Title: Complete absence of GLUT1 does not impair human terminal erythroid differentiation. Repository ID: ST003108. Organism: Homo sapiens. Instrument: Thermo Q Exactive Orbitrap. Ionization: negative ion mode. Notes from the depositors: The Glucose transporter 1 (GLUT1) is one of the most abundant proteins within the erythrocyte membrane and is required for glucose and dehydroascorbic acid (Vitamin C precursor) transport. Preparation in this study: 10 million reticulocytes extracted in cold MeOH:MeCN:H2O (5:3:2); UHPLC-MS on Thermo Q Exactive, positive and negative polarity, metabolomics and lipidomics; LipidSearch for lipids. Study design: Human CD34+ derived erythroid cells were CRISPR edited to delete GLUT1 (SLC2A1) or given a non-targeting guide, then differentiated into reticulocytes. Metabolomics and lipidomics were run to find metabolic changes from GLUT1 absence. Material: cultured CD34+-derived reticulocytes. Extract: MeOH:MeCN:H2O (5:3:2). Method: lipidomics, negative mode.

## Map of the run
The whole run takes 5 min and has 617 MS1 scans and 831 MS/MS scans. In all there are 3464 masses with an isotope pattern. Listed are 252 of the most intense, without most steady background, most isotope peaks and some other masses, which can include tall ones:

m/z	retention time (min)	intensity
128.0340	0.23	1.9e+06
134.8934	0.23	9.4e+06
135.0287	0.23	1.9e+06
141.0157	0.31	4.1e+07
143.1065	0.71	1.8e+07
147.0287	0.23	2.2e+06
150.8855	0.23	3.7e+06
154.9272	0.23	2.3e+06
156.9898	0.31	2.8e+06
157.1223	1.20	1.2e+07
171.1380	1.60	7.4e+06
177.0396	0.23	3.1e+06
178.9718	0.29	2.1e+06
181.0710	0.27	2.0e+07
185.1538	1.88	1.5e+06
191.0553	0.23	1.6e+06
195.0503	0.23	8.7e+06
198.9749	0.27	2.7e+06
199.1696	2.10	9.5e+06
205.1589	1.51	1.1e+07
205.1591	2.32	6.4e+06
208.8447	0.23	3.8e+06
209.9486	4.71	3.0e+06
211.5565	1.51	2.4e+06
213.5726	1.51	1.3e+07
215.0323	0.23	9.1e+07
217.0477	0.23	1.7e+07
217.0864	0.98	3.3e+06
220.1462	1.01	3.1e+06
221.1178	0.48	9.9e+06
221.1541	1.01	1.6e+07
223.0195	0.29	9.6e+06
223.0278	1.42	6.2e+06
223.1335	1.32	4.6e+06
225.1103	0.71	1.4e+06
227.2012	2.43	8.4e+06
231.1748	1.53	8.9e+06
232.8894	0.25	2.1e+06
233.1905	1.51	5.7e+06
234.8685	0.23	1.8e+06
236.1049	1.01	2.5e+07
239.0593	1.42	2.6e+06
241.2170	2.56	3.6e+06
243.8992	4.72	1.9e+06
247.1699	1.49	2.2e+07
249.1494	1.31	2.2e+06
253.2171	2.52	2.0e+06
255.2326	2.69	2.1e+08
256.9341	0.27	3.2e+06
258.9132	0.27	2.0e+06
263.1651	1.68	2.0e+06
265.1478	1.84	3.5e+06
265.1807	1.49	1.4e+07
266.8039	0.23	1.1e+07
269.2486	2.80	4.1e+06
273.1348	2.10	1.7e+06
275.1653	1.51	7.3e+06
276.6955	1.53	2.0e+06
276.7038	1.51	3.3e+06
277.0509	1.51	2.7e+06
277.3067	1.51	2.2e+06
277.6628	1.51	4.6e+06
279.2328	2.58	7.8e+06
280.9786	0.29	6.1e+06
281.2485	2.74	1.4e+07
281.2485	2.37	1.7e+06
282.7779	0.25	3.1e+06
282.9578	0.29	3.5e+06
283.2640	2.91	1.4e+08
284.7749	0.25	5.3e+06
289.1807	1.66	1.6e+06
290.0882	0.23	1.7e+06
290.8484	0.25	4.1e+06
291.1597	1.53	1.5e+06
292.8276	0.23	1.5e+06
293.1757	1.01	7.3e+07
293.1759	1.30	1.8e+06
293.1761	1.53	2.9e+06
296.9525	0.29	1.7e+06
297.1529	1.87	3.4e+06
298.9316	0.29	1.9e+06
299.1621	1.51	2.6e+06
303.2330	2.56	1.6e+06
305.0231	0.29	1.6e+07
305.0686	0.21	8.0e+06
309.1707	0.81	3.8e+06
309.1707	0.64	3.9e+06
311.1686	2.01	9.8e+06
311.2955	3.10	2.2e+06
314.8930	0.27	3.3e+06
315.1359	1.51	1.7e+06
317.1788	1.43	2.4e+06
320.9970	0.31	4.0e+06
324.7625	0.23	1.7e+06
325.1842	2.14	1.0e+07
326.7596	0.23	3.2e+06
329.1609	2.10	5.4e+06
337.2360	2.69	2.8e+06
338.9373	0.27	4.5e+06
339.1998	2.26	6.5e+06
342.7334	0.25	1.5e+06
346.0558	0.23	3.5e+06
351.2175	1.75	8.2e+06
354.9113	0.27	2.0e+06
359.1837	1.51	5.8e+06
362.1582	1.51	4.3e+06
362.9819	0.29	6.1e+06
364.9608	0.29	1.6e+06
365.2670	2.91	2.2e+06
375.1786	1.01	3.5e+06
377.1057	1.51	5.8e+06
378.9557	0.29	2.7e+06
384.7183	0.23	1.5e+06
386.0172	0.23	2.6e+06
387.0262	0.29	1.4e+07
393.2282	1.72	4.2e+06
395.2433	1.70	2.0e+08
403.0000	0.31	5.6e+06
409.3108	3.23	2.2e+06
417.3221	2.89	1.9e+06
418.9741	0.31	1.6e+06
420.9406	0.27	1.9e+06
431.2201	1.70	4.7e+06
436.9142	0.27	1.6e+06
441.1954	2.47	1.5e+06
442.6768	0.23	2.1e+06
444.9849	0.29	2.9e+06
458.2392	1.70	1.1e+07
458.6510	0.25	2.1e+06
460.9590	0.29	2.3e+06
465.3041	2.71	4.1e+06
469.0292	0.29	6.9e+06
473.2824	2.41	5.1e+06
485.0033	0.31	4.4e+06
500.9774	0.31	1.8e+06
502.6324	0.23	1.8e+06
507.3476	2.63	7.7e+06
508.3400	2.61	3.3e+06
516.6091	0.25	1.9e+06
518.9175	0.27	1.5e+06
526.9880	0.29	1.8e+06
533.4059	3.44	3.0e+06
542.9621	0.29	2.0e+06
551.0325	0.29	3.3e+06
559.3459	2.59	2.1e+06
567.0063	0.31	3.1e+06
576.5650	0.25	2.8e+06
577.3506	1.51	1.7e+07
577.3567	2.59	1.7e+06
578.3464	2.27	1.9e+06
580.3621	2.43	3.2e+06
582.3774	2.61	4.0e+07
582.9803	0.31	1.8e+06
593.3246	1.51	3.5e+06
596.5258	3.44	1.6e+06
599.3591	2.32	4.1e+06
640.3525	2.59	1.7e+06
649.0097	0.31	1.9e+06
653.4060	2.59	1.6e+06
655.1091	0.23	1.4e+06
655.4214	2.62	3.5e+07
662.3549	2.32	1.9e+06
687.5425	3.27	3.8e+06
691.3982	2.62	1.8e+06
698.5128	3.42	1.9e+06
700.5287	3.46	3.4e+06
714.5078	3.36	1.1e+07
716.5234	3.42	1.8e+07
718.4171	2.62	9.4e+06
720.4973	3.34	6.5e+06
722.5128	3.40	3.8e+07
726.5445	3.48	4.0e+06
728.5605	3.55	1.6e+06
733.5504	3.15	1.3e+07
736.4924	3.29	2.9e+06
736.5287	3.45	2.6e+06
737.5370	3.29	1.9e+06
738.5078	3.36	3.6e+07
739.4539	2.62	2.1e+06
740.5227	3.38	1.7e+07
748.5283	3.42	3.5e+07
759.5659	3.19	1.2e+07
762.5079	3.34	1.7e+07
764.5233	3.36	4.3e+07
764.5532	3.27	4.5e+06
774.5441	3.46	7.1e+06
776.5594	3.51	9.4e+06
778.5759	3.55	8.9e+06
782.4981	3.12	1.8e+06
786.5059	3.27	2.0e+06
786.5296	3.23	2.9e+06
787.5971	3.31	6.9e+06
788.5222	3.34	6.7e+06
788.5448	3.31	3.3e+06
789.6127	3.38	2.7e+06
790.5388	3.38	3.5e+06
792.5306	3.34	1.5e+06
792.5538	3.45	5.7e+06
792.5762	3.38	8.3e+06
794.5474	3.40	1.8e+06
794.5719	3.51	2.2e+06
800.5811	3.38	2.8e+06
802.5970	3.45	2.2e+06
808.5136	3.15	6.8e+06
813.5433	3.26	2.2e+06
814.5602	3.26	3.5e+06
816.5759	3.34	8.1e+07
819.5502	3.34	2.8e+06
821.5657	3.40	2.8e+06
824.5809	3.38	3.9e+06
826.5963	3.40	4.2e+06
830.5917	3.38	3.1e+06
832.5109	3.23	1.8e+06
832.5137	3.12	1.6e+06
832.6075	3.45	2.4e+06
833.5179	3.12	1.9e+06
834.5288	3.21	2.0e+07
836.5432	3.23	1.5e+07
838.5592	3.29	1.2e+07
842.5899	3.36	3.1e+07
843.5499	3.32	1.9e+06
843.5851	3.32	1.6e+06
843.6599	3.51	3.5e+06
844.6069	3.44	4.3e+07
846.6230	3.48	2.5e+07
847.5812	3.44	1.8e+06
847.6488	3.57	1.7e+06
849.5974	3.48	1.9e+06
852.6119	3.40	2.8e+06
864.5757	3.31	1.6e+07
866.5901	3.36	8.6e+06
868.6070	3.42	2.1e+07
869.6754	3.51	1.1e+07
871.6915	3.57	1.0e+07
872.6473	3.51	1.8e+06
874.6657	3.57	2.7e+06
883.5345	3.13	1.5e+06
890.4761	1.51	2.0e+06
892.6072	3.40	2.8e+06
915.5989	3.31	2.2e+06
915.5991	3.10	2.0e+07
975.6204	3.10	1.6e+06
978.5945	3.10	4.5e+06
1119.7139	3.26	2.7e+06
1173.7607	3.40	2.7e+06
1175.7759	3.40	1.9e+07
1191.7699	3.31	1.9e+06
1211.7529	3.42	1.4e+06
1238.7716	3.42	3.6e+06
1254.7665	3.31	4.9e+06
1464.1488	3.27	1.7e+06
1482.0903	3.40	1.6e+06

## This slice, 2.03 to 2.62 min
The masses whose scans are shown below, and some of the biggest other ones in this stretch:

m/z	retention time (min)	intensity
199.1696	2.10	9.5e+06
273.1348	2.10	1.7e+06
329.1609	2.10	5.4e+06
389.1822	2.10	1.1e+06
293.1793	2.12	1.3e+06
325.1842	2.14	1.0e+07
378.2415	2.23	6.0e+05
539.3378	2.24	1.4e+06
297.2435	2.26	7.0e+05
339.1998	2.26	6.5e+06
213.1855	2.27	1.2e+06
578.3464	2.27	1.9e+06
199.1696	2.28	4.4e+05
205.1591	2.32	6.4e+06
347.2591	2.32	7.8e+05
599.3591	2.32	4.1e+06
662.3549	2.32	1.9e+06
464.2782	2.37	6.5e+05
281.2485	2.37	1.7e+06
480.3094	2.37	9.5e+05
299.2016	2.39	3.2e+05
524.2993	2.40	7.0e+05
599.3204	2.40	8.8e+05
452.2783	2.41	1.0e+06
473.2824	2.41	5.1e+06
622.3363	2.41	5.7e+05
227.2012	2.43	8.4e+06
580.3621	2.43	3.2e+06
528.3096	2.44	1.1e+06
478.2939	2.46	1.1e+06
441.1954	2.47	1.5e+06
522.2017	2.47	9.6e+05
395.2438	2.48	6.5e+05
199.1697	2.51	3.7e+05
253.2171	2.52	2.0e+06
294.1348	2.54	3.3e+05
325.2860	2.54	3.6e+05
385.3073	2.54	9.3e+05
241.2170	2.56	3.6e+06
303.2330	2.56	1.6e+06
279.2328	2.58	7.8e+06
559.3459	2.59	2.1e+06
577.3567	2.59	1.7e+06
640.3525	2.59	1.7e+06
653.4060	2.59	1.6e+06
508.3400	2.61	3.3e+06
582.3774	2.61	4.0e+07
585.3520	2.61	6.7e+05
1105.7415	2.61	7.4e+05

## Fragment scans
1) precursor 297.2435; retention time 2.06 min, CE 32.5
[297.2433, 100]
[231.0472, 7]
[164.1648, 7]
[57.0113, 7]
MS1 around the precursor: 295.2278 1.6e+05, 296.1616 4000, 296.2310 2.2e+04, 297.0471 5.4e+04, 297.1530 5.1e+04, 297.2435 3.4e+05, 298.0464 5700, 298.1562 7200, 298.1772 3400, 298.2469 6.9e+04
Composition C18H33O3-; not identified further.

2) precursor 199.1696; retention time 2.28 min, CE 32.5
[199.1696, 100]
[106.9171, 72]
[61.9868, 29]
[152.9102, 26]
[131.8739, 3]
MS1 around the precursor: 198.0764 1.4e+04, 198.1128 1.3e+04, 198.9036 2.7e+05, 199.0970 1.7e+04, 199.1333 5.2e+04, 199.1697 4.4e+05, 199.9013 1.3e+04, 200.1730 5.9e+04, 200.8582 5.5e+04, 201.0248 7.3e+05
Ion formula probably C12H23O2-. Some main peaks are unassigned, so the spectrum may be mixed.

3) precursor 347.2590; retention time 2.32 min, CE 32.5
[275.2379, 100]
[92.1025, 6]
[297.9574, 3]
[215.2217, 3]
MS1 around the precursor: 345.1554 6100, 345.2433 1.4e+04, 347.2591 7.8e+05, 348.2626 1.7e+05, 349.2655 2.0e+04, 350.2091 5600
Composition C22H35O3-; not identified further. Confidence 0.94.
Assigned peaks:
  275.2379 C19H31O- (C3H4O2 lost)

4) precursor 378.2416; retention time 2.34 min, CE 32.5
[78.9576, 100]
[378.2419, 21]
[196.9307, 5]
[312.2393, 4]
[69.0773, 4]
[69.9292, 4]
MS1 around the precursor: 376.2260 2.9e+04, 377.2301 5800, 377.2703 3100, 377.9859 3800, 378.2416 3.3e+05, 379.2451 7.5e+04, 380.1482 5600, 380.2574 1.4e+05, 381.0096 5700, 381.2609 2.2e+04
Ion formula probably C18H37NO5P-.

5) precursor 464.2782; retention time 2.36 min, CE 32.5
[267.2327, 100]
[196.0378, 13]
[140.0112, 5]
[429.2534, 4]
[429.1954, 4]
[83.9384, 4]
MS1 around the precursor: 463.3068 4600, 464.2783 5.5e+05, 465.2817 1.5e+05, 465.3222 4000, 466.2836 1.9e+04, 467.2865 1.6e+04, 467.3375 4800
Level 3: LPE 17:1 | C22H44NO7P | [M-H]-.
Assigned peaks:
  140.0112 C2H7NO4P-
  196.0378 C5H11NO5P-
  267.2327 C17H31O2-

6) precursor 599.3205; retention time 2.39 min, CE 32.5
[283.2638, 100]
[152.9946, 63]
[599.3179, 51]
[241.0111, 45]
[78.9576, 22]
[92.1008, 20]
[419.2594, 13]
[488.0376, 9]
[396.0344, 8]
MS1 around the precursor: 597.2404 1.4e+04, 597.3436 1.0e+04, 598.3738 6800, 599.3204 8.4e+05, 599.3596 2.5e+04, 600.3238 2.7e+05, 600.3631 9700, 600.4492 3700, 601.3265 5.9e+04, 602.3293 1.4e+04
Level 3: LPI 18:0 | C27H53O12P | [M-H]-.
Assigned peaks:
  152.9946 C3H6O5P-
  241.0111 C6H10O8P-
  283.2638 C18H35O2-
  599.3179 precursor

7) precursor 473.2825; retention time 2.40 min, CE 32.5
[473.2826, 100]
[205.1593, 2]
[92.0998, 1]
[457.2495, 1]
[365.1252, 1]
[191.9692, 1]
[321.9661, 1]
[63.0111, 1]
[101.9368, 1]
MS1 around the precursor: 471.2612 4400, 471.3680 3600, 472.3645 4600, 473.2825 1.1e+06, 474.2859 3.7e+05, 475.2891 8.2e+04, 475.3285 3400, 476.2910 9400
Ion formula probably C28H42O4P-. A better scan would help confirm this.

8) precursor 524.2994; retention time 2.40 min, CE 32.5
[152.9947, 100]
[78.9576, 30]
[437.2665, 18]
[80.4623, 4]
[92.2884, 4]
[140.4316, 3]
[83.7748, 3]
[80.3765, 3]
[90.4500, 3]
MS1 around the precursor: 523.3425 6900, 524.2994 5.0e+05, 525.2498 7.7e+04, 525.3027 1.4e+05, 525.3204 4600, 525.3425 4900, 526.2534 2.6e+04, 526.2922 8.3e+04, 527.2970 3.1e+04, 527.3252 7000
Probably LPS 18:0, C24H48NO9P, as [M-H]-. Confidence 0.86.
Assigned peaks:
  152.9947 C3H6O5P-
  437.2665 C21H42O7P- (C3H5NO2 lost)

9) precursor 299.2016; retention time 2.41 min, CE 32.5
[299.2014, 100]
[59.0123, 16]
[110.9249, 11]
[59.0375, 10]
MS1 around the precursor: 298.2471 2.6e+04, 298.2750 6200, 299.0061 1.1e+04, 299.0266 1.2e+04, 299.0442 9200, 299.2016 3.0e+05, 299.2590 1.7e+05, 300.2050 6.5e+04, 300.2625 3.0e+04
Ion formula probably C20H27O2-.

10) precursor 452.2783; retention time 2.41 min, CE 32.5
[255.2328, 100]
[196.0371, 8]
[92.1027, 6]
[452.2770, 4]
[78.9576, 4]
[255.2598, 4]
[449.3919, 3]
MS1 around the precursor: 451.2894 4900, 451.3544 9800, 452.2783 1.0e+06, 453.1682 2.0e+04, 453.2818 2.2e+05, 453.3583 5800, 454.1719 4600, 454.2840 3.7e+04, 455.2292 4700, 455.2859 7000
[M-H]- of LPE 16:0, C21H44NO7P (rule-based lipid annotation).
Assigned peaks:
  196.0371 C5H11NO5P-
  255.2328 C16H31O2-
  452.2770 precursor

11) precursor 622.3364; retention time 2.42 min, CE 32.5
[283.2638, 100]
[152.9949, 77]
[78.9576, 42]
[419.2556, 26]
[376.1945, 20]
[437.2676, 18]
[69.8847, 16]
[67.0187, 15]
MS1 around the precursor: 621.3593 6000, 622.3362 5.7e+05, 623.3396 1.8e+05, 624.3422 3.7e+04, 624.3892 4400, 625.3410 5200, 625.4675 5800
A weak lead: PS 23:1;O, C29H54NO11P, [M-H]-. Confidence 0.90.
Assigned peaks:
  67.0187 C4H3O-
  152.9949 C3H6O5P-
  283.2638 C18H35O2-
  419.2556 C21H40O6P-
  437.2676 C28H37O4-

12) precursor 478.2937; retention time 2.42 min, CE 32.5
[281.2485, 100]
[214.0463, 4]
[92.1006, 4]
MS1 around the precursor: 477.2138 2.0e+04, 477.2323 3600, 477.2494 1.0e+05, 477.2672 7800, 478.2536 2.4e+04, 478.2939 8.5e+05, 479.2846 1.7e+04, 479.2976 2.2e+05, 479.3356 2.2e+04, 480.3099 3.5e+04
Ion C23H45NO7P-, likely [M-H]- of C23H46NO7P; structure open. Confidence 0.81.
Assigned peaks:
  281.2485 C18H33O2-

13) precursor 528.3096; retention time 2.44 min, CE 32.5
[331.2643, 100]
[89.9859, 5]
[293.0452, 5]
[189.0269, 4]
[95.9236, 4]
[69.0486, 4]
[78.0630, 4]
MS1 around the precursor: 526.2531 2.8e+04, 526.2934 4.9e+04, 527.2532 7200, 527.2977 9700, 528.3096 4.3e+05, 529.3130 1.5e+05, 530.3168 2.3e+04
Probably LPE 22:4, C27H48NO7P, as [M-H]-. Confidence 0.72.
Assigned peaks:
  331.2643 C22H35O2-

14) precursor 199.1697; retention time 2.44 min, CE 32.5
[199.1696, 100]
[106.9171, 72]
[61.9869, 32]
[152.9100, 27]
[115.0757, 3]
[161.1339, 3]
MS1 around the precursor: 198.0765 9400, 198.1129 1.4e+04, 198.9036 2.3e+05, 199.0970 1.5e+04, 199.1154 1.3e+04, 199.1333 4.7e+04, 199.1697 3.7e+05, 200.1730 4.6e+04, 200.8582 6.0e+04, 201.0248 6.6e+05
Ion formula probably C12H23O2-. Some main peaks are unassigned, so the spectrum may be mixed.

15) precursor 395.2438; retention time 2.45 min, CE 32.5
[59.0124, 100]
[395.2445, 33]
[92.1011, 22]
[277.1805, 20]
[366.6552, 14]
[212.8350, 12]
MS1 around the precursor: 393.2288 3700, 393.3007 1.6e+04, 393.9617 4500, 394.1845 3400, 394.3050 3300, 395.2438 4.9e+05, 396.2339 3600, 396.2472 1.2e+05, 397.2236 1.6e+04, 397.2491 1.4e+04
Ion C22H35O6-, likely [M-H]- of C22H36O6; structure open.

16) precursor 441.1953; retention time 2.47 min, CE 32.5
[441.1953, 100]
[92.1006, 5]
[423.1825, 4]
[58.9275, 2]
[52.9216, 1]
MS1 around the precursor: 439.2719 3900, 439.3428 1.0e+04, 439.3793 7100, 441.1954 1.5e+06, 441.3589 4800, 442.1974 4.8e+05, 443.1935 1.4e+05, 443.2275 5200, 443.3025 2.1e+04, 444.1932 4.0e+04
Ion formula probably C23H26FN4O4-.

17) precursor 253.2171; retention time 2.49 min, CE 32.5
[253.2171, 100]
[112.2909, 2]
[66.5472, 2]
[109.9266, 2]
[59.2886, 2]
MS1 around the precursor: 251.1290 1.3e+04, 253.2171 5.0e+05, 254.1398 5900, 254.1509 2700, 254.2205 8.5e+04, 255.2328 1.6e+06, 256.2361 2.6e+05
Composition C16H29O2-; not identified further. A better scan would help confirm this.

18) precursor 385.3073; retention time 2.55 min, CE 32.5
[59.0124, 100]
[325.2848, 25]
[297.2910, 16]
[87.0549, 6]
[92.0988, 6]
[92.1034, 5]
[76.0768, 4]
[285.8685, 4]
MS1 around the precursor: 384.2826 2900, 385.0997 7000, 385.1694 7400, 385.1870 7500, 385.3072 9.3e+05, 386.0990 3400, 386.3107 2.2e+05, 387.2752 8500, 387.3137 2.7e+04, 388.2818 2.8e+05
Ion formula probably C21H41N2O4-.

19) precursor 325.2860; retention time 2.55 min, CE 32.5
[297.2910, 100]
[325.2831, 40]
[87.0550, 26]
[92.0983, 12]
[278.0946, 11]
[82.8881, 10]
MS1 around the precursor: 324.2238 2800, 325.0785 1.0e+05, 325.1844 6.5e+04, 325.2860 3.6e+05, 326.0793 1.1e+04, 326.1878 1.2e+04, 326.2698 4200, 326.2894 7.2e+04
Comes out with scan 18, which has this ion among its fragments, so it may be a piece formed before the scan. Without that clue: Precursor loses CO to 297.2910. Tentative formulas, best first: C19H37N2O2-, score 0.50. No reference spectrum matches.

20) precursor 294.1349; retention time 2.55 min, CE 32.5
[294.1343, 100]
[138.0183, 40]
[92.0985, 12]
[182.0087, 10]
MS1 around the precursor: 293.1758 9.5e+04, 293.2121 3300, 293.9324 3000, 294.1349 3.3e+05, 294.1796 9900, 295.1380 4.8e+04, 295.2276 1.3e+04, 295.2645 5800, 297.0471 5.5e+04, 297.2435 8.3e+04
Ion formula probably C15H20NO5-. A better scan would help confirm this.

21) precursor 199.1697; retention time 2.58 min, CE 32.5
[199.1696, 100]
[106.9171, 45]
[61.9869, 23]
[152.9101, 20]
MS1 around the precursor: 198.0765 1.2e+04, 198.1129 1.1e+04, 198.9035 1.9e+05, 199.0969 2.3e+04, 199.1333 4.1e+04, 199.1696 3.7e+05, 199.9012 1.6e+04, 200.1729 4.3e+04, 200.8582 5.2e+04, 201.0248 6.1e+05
Ion formula probably C12H23O2-.

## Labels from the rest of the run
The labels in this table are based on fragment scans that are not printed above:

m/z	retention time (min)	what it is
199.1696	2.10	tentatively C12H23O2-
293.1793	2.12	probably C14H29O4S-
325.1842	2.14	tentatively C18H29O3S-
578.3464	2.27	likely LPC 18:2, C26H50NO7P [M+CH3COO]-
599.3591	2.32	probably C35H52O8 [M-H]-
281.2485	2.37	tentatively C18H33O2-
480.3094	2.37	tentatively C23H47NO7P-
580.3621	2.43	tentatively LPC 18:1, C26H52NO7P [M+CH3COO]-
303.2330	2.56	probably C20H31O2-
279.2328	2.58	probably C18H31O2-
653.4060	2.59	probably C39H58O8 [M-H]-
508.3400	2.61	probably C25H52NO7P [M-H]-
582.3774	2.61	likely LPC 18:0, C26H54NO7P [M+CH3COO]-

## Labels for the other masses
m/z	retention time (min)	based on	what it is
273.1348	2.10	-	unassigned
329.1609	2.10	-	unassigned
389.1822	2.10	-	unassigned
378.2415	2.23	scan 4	tentatively C18H37NO5P-
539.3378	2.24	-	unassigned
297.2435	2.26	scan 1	probably C18H33O3-
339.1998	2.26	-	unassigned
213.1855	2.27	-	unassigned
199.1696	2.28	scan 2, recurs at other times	tentatively C12H23O2- (the spectrum may be mixed) (perhaps background, or a peak's tail)
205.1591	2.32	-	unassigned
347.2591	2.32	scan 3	C22H35O3-
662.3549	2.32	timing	probably [M+NO3]- of the molecule that gives 599.3591 (C35H52O8)
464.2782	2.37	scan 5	LPE 17:1, C22H44NO7P [M-H]-
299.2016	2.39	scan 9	tentatively C20H27O2-
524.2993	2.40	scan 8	likely LPS 18:0, C24H48NO9P [M-H]-
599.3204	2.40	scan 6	LPI 18:0, C27H53O12P [M-H]-
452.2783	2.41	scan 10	LPE 16:0, C21H44NO7P [M-H]-
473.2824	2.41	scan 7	tentatively C28H42O4P-
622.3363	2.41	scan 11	tentatively PS 23:1;O, C29H54NO11P [M-H]-
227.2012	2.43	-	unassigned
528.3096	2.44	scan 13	likely LPE 22:4, C27H48NO7P [M-H]-
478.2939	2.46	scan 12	probably C23H46NO7P [M-H]-
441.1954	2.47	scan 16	tentatively C23H26FN4O4-
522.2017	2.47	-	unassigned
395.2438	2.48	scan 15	probably C22H36O6 [M-H]-
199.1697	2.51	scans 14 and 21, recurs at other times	tentatively C12H23O2- (the spectrum may be mixed) (perhaps background, or a peak's tail)
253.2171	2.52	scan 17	probably C16H29O2-
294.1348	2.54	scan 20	tentatively C15H20NO5-
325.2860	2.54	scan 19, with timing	probably an in-source fragment of the molecule that gives 385.3073 (tentatively C21H41N2O4-)
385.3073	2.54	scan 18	tentatively C21H41N2O4-
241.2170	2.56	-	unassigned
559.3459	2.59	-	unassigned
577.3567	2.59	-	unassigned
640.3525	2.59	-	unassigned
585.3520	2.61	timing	probably [M+NO3]- of the molecule that gives 582.3774 (likely LPC 18:0)
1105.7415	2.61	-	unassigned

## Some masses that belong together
- At 2.32 min, 2 masses probably come from one molecule, C35H52O8: 599.3591 [M-H]- and 662.3549 [M+NO3]-.
- At 2.61 min, 2 masses probably come from one molecule, likely LPC 18:0 (C26H54NO7P): 582.3774 [M+CH3COO]- and 585.3520 [M+NO3]-.